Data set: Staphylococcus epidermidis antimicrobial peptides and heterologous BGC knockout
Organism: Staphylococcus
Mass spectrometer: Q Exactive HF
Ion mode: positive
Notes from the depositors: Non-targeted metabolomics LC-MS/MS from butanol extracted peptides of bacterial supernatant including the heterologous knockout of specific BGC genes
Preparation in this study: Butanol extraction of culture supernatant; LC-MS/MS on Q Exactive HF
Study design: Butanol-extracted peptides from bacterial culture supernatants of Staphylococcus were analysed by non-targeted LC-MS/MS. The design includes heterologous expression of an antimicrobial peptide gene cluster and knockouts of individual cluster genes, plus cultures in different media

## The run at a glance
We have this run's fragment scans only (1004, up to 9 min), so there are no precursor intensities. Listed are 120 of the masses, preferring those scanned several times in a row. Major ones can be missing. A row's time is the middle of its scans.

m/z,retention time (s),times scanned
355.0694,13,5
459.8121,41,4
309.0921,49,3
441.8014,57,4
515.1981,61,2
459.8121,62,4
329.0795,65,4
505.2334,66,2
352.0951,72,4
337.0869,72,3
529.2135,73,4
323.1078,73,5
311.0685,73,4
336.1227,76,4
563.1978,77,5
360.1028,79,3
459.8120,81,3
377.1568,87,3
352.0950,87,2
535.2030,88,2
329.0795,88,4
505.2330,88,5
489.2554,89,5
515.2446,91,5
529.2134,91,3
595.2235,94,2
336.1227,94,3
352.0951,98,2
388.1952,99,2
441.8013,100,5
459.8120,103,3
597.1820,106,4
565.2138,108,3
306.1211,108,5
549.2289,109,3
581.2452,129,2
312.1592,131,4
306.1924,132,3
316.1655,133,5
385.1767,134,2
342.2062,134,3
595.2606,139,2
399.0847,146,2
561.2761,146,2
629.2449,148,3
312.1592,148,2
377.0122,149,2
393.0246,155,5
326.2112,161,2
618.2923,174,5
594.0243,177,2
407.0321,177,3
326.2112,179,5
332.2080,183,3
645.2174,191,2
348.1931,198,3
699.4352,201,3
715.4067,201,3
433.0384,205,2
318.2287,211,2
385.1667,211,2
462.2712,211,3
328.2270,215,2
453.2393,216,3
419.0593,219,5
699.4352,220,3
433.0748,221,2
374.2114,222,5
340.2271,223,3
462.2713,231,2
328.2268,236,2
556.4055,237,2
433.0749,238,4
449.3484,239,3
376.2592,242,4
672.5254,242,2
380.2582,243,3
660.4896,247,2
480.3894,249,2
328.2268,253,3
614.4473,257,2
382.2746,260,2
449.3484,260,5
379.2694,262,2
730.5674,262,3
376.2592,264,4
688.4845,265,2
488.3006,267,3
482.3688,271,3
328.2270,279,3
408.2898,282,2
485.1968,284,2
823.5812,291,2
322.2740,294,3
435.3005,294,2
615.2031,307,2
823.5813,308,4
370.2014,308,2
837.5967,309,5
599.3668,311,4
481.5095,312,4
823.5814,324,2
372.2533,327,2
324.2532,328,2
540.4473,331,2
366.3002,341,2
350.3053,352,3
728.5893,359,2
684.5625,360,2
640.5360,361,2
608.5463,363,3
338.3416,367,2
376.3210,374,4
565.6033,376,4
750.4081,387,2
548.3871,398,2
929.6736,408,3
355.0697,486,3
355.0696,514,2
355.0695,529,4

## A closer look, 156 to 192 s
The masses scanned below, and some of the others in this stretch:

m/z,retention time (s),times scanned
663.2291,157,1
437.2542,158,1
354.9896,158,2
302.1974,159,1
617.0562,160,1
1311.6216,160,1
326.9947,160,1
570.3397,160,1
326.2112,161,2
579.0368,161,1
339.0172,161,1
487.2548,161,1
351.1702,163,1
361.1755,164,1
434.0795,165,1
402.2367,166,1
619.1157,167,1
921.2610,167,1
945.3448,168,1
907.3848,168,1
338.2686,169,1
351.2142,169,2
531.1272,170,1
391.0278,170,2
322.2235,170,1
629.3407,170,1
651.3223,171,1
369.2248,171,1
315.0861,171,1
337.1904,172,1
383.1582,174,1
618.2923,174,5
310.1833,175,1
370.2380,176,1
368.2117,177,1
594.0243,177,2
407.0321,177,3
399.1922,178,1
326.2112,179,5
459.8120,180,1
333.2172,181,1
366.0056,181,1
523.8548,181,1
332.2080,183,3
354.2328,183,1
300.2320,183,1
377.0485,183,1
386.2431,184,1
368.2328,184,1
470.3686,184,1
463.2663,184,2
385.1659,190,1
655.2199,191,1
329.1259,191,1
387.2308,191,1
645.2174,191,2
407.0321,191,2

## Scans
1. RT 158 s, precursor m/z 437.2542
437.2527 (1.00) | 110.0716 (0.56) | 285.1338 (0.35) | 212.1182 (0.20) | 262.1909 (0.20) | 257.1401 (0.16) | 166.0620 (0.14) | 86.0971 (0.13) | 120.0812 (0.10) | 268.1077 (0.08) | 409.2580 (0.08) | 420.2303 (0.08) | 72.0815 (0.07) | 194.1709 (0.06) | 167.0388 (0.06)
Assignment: By mass alone: 120.0812 C8H10N+, 110.0716 C5H8N3+, 86.0971 C5H12N+.

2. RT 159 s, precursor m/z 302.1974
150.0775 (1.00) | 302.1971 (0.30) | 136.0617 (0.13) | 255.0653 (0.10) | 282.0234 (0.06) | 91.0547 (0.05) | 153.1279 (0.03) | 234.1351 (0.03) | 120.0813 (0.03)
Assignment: C16H24N5O+; most likely C16H23N5O as [M+H]+. No structure assigned.
Annotated peaks:
  91.0547 C7H7+
  136.0617 C5H6N5+
  150.0775 C6H8N5+
  302.1971 C16H24N5O+ precursor

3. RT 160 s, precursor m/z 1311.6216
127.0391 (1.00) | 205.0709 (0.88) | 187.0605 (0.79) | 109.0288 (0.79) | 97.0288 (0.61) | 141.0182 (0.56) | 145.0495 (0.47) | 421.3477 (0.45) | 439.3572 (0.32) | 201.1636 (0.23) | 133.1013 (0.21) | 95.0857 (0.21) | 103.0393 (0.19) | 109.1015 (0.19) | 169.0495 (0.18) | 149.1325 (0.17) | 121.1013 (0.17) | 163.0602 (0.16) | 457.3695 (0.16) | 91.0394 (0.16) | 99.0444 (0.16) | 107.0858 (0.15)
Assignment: C61H99O30+; most likely C61H98O30 as [M+H]+. No structure assigned.
Annotated peaks:
  91.0394 C3H7O3+
  95.0857 C7H11+
  97.0288 C5H5O2+
  99.0444 C5H7O2+
  103.0393 C4H7O3+
  107.0858 C8H11+
  109.0288 C6H5O2+
  109.1015 C8H13+
  121.1013 C9H13+
  127.0391 C6H7O3+
  133.1013 C10H13+
  141.0182 C6H5O4+
  145.0495 C6H9O4+
  149.1325 C11H17+
  163.0602 C6H11O5+
  169.0495 C8H9O4+
  187.0605 C8H11O5+
  201.1636 C15H21+
  205.0709 C8H13O6+
  421.3477 C30H45O+
  439.3572 C30H47O2+
  457.3695 C30H49O3+

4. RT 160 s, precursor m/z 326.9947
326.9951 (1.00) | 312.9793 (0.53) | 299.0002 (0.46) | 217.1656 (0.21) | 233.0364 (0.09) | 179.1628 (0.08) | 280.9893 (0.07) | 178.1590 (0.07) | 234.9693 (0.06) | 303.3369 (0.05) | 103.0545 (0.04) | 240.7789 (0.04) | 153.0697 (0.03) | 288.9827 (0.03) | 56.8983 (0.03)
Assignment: Ion formula probably C15H10ClNaO3P+. This scan alone may not settle the call.
Annotated peaks:
  103.0545 C8H7+
  153.0697 C12H9+
  288.9827 C14H7ClO3P+ (CH3Na lost)
  312.9793 C14H8ClNaO3P+ (CH2 lost)
  326.9951 C15H10ClNaO3P+ precursor

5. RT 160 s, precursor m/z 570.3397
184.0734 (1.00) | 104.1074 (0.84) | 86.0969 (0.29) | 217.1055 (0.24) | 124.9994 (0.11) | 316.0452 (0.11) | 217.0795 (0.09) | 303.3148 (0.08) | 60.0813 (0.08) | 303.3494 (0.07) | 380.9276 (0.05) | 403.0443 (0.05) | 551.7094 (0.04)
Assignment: Tentatively the lipid LPC 18:1;O3 (C26H52NO10P, [M+H]+).
Annotated peaks:
  60.0813 C3H10N+
  86.0969 C5H12N+
  104.1074 C5H14NO+
  124.9994 C2H6O4P+
  184.0734 C5H15NO4P+

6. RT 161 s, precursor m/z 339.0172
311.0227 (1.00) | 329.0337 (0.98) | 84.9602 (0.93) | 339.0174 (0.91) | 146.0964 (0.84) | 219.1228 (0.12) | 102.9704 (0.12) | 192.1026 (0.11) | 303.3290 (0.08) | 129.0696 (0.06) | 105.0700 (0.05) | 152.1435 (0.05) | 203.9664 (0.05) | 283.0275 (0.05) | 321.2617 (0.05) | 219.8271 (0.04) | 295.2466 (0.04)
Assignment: Mass differences fit CO to 311.0227. By mass alone: 105.0700 C8H9+.

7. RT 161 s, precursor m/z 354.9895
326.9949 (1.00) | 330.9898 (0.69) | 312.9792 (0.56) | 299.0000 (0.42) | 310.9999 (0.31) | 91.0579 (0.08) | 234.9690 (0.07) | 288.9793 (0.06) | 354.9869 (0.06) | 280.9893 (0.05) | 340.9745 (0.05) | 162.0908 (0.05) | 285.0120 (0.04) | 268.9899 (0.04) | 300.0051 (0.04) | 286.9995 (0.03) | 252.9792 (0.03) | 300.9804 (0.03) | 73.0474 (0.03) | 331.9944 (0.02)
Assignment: Mass differences fit CO to 326.9949, C2H2O to 312.9792, CO2 to 310.9999. Candidate ion formulas, none certain: C11H8N4O6PS+ 0.08.

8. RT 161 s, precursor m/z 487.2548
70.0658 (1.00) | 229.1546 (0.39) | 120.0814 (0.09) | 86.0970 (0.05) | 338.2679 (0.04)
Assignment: C25H35N4O6+; most likely C25H34N4O6 as [M+H]+. No structure assigned.
Structure candidates for C25H34N4O6 [M+H]+, most likely first:
  CCC(C)C(NC(=O)C1CCCN1C(=O)C(Cc1ccccc1)NC(=O)C1CCC(=O)N1)C(=O)O (in silico) (7%)
  CC(C)CC(NC(=O)C1CCCN1C(=O)C(Cc1ccccc1)NC(=O)C1CCC(=O)N1)C(=O)O (in silico) (6%)
  none of these (87%)
Annotated peaks:
  70.0658 C4H8N+
  86.0970 C5H12N+
  120.0814 C8H10N+
  229.1546 C11H21N2O3+

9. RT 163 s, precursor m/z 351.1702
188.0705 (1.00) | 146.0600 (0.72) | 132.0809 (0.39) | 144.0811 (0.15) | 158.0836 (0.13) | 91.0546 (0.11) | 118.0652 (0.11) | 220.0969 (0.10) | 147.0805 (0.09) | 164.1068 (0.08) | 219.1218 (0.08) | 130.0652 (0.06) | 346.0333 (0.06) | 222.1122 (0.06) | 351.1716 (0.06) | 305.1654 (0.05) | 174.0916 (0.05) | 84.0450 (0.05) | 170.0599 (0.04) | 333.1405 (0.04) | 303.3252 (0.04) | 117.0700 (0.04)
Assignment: C21H23N2O3+; most likely C21H22N2O3 as [M+H]+. No structure assigned.
Annotated peaks:
  84.0450 C4H6NO+
  91.0546 C7H7+
  117.0700 C9H9+
  118.0652 C8H8N+
  130.0652 C9H8N+
  132.0809 C9H10N+
  144.0811 C10H10N+
  146.0600 C9H8NO+
  147.0805 C10H11O+
  158.0836 C10H10N2+•
  164.1068 C10H14NO+
  170.0599 C11H8NO+
  174.0916 C11H12NO+
  188.0705 C11H10NO2+
  220.0969 C12H14NO3+
  222.1122 C12H16NO3+
  305.1654 C20H21N2O+ (CH2O2 lost)
  351.1716 C21H23N2O3+ precursor

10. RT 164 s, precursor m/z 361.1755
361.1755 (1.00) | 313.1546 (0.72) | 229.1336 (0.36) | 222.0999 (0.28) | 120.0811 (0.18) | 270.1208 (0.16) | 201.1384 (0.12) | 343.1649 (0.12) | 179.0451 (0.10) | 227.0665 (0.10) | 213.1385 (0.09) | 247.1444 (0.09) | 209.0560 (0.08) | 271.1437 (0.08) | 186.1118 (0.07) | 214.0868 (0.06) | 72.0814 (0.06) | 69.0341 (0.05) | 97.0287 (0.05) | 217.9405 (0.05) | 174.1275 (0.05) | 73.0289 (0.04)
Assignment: Ion formula probably C19H25N2O5+.
Annotated peaks:
  69.0341 C4H5O+
  72.0814 C4H10N+
  73.0289 C3H5O2+
  97.0287 C5H5O2+
  120.0811 C8H10N+
  174.1275 C12H16N+
  179.0451 C8H7N2O3+
  201.1384 C13H17N2+
  209.0560 C9H9N2O4+
  213.1385 C14H17N2+
  214.0868 C13H12NO2+
  222.0999 C11H14N2O3+•
  227.0665 C9H11N2O5+
  229.1336 C14H17N2O+
  247.1444 C14H19N2O2+
  270.1208 C12H18N2O5+•
  313.1546 C18H21N2O3+ (CH4O2 lost)
  361.1755 C19H25N2O5+ precursor

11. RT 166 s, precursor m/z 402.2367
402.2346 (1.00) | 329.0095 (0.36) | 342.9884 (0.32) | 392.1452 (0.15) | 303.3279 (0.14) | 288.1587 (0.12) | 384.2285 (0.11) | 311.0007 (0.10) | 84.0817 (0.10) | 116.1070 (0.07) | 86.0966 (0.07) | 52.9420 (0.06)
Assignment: By mass alone: 116.1070 C6H14NO+, 86.0966 C5H12N+.

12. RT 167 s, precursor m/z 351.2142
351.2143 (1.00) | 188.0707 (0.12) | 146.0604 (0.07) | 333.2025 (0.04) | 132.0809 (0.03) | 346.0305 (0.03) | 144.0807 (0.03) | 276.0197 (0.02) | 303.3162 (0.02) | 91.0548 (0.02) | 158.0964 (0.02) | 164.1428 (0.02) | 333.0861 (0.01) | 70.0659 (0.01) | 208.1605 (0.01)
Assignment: By mass alone: 158.0964 C11H12N+, 144.0807 C10H10N+, 132.0809 C9H10N+, 91.0548 C7H7+.

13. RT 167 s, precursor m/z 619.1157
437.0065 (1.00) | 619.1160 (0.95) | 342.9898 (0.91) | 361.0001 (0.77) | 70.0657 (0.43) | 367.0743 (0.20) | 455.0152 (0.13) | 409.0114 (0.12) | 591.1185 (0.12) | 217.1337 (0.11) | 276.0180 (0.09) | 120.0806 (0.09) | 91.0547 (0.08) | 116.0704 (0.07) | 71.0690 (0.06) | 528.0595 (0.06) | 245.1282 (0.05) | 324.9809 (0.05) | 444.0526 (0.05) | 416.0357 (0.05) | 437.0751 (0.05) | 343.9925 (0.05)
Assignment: By mass alone: 120.0806 C8H10N+, 116.0704 C5H10NO2+, 91.0547 C7H7+, 70.0657 C4H8N+.

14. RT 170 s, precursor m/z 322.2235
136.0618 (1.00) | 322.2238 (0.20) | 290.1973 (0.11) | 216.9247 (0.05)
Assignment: Mass differences fit CH4O to 290.1973. By mass alone: 136.0618 C5H6N5+. Candidate ion formulas, none certain: C16H28N5O2+ 0.30.

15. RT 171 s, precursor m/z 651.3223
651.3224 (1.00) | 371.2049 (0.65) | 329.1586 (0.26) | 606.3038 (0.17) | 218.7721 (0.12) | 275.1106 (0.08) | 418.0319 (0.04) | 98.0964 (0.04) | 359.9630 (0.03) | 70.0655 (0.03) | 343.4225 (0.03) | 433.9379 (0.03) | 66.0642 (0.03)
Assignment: Mass differences fit CH3NO to 606.3038. By mass alone: 98.0964 C6H12N+.

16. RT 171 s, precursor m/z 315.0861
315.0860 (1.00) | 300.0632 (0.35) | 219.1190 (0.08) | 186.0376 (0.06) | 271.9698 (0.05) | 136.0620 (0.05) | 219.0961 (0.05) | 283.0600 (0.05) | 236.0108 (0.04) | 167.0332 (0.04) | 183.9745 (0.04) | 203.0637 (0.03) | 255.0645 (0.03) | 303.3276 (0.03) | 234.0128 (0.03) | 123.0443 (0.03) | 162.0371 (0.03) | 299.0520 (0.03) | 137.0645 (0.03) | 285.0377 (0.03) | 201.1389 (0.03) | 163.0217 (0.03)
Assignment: C17H15O6+; most likely C17H14O6 as [M+H]+. No structure assigned.
Structure candidates for C17H14O6 [M+H]+, most likely first:
  Ermanin, COc1ccc(-c2oc3cc(O)cc(O)c3c(=O)c2OC)cc1 (8%)
  7,3'-Di-O-methylorobol, COc1cc(O)c2c(=O)c(-c3ccc(O)c(OC)c3)coc2c1 (8%)
  4',7-Dihydroxy-2',5-dimethoxyisoflavone, COc1cc(O)ccc1-c1coc2cc(O)cc(OC)c2c1=O (6%)
  COc1c(O)cc2occ(-c3ccc(O)c(C)c3)c(=O)c2c1O (6%)
  none of these (72%)
Annotated peaks:
  123.0443 C7H7O2+
  283.0600 C16H11O5+ (CH4O lost)
  300.0632 C16H12O6+•
  315.0860 C17H15O6+ precursor

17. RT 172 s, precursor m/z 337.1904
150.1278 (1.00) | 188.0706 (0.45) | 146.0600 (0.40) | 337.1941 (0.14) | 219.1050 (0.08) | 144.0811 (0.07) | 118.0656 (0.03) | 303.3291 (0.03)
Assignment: Composition C21H25N2O2+; not identified further.
Annotated peaks:
  144.0811 C10H10N+
  146.0600 C9H8NO+
  150.1278 C10H16N+
  188.0706 C11H10NO2+
  337.1941 C21H25N2O2+ precursor

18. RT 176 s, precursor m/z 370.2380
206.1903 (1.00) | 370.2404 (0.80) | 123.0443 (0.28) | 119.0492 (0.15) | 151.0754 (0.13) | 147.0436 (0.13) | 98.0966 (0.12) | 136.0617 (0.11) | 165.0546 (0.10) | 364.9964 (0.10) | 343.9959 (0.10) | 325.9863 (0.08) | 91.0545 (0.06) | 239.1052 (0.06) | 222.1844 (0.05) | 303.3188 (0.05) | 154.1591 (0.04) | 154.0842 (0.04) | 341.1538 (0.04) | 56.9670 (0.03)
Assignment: Composition C23H32NO3+; not identified further.
Annotated peaks:
  91.0545 C7H7+
  98.0966 C6H12N+
  119.0492 C8H7O+
  123.0443 C7H7O2+
  147.0436 C9H7O2+
  151.0754 C9H11O2+
  154.1591 C10H20N+
  165.0546 C9H9O3+
  206.1903 C14H24N+
  370.2404 C23H32NO3+ precursor

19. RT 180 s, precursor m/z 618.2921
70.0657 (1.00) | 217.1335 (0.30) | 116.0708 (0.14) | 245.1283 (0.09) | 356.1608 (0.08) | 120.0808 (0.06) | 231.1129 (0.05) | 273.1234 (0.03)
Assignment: C33H40N5O7+; most likely C33H39N5O7 as [M+H]+. No structure assigned.
Structure candidates for C33H39N5O7 [M+H]+, most likely first:
  O=C1CCC(C(=O)NC(Cc2ccccc2)C(=O)N2CCCC2C(=O)NC(Cc2ccccc2)C(=O)N2CCCC2C(=O)O)N1 (in silico) (12%)
  CC(O)C(=O)NC(Cc1c[nH]c2ccccc12)C(=O)N1CCCC1C(=O)NC(Cc1ccccc1)C(=O)N1CCCC1C(=O)O (in silico) (8%)
  none of these (80%)
Annotated peaks:
  70.0657 C4H8N+
  116.0708 C5H10NO2+
  120.0808 C8H10N+
  217.1335 C13H17N2O+
  231.1129 C13H15N2O2+
  245.1283 C14H17N2O2+
  356.1608 C19H22N3O4+

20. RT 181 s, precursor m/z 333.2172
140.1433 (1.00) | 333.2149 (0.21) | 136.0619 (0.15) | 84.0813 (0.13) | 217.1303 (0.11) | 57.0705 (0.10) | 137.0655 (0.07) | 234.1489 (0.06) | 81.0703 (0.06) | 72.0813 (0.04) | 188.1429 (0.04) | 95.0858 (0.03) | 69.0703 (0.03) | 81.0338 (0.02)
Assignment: C19H29N2O3+; most likely C19H28N2O3 as [M+H]+. No structure assigned.
Annotated peaks:
  57.0705 C4H9+
  81.0703 C6H9+
  84.0813 C5H10N+
  140.1433 C9H18N+
  234.1489 C14H20NO2+ (C5H9NO lost)
  333.2149 C19H29N2O3+ precursor

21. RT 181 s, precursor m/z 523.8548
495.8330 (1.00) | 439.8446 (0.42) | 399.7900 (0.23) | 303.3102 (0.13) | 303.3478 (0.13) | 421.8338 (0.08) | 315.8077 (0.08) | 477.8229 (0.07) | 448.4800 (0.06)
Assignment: Likely inorganic or metal-containing ion.

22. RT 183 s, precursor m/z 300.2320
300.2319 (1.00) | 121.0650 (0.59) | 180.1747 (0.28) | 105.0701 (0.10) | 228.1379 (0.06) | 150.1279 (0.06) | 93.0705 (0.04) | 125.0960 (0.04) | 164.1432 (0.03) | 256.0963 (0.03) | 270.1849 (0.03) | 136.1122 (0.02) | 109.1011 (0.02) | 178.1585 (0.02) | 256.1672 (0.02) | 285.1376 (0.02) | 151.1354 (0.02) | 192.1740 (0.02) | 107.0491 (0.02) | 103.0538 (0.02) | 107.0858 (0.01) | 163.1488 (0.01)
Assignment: Composition C20H30NO+; not identified further.
Annotated peaks:
  93.0705 C7H9+
  105.0701 C8H9+
  121.0650 C8H9O+
  125.0960 C8H13O+
  136.1122 C9H14N+
  150.1279 C10H16N+
  164.1432 C11H18N+
  180.1747 C12H22N+
  300.2319 C20H30NO+ precursor

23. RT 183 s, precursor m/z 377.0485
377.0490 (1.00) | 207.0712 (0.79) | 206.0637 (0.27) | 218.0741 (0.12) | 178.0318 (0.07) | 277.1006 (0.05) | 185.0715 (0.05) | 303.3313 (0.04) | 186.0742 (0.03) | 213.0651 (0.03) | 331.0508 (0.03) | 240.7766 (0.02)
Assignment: Candidate ion formulas, none certain: C15H19Cl2N2O3S+ 0.10.

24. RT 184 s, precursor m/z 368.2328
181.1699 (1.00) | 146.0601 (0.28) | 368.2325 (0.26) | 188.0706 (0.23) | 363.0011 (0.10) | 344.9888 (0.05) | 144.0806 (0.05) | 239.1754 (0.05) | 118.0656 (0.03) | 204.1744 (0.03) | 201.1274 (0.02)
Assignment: Candidate ion formulas, none certain: C22H30N3O2+ 0.84. The first would be C22H29N3O2 as [M+H]+. If C22H30N3O2+: assigned ions: 239.1754 C13H23N2O2+, 188.0706 C11H10NO2+, 181.1699 C11H21N2+, 146.0601 C9H8NO+, 144.0806 C10H10N+.

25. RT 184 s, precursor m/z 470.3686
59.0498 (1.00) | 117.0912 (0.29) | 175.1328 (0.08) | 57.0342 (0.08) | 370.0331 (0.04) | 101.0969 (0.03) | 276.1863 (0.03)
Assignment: C23H52NO8+; most likely C23H48O8 as [M+NH4]+. No structure assigned.
Structure candidates for C23H48O8 [M+NH4]+, most likely first:
  CCOCC(C)OCC(C)OCC(C)OCC(C)OCC(C)OCC(C)OCC(C)O (19%)
  CCOC(C)COC(C)COC(C)COC(C)COC(C)COC(C)COC(C)CO (18%)
  none of these (63%)
Annotated peaks:
  57.0342 C3H5O+
  59.0498 C3H7O+
  117.0912 C6H13O2+
  175.1328 C9H19O3+

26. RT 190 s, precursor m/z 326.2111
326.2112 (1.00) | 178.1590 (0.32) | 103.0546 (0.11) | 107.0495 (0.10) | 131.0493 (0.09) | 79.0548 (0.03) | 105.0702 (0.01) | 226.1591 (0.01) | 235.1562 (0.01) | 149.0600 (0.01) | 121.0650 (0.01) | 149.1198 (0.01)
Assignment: Composition C21H28NO2+; not identified further. Class: Phenylpropanoic acids.
Annotated peaks:
  79.0548 C6H7+
  103.0546 C8H7+
  107.0495 C7H7O+
  131.0493 C9H7O+
  178.1590 C12H20N+
  326.2112 C21H28NO2+ precursor

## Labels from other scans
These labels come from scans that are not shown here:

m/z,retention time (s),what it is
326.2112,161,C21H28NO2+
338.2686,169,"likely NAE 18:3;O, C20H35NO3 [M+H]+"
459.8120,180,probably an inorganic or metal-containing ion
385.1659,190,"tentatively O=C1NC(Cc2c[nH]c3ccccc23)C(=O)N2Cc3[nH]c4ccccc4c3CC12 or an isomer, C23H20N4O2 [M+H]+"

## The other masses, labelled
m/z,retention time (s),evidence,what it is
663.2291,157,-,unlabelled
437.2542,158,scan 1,unlabelled
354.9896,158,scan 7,unlabelled
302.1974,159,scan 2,probably C16H23N5O [M+H]+
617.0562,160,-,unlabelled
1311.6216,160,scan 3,probably C61H98O30 [M+H]+
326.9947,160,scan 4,tentatively C15H10ClNaO3P+
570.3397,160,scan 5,"tentatively LPC 18:1;O3, C26H52NO10P [M+H]+"
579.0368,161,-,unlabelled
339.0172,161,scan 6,unlabelled
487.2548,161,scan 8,probably C25H34N4O6 [M+H]+
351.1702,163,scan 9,probably C21H22N2O3 [M+H]+
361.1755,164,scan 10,tentatively C19H25N2O5+
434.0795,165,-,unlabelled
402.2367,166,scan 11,unlabelled
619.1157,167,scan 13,unlabelled
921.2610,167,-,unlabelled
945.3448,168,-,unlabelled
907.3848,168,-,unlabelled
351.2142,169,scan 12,unlabelled
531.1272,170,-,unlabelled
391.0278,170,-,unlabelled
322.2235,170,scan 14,unlabelled
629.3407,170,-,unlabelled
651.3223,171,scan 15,unlabelled
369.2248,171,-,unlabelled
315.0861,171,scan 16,probably C17H14O6 [M+H]+
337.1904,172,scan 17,C21H25N2O2+
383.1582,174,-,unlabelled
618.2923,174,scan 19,probably C33H39N5O7 [M+H]+
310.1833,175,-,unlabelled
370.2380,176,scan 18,C23H32NO3+
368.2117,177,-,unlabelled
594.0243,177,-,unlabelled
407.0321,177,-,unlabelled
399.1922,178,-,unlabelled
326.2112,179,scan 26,C21H28NO2+
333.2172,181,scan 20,probably C19H28N2O3 [M+H]+
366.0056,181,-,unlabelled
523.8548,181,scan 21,probably an inorganic or metal-containing ion
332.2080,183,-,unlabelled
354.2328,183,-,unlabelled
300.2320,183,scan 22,C20H30NO+
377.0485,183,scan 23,unlabelled
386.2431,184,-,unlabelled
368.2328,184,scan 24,unlabelled
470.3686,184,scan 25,probably C23H48O8 [M+NH4]+
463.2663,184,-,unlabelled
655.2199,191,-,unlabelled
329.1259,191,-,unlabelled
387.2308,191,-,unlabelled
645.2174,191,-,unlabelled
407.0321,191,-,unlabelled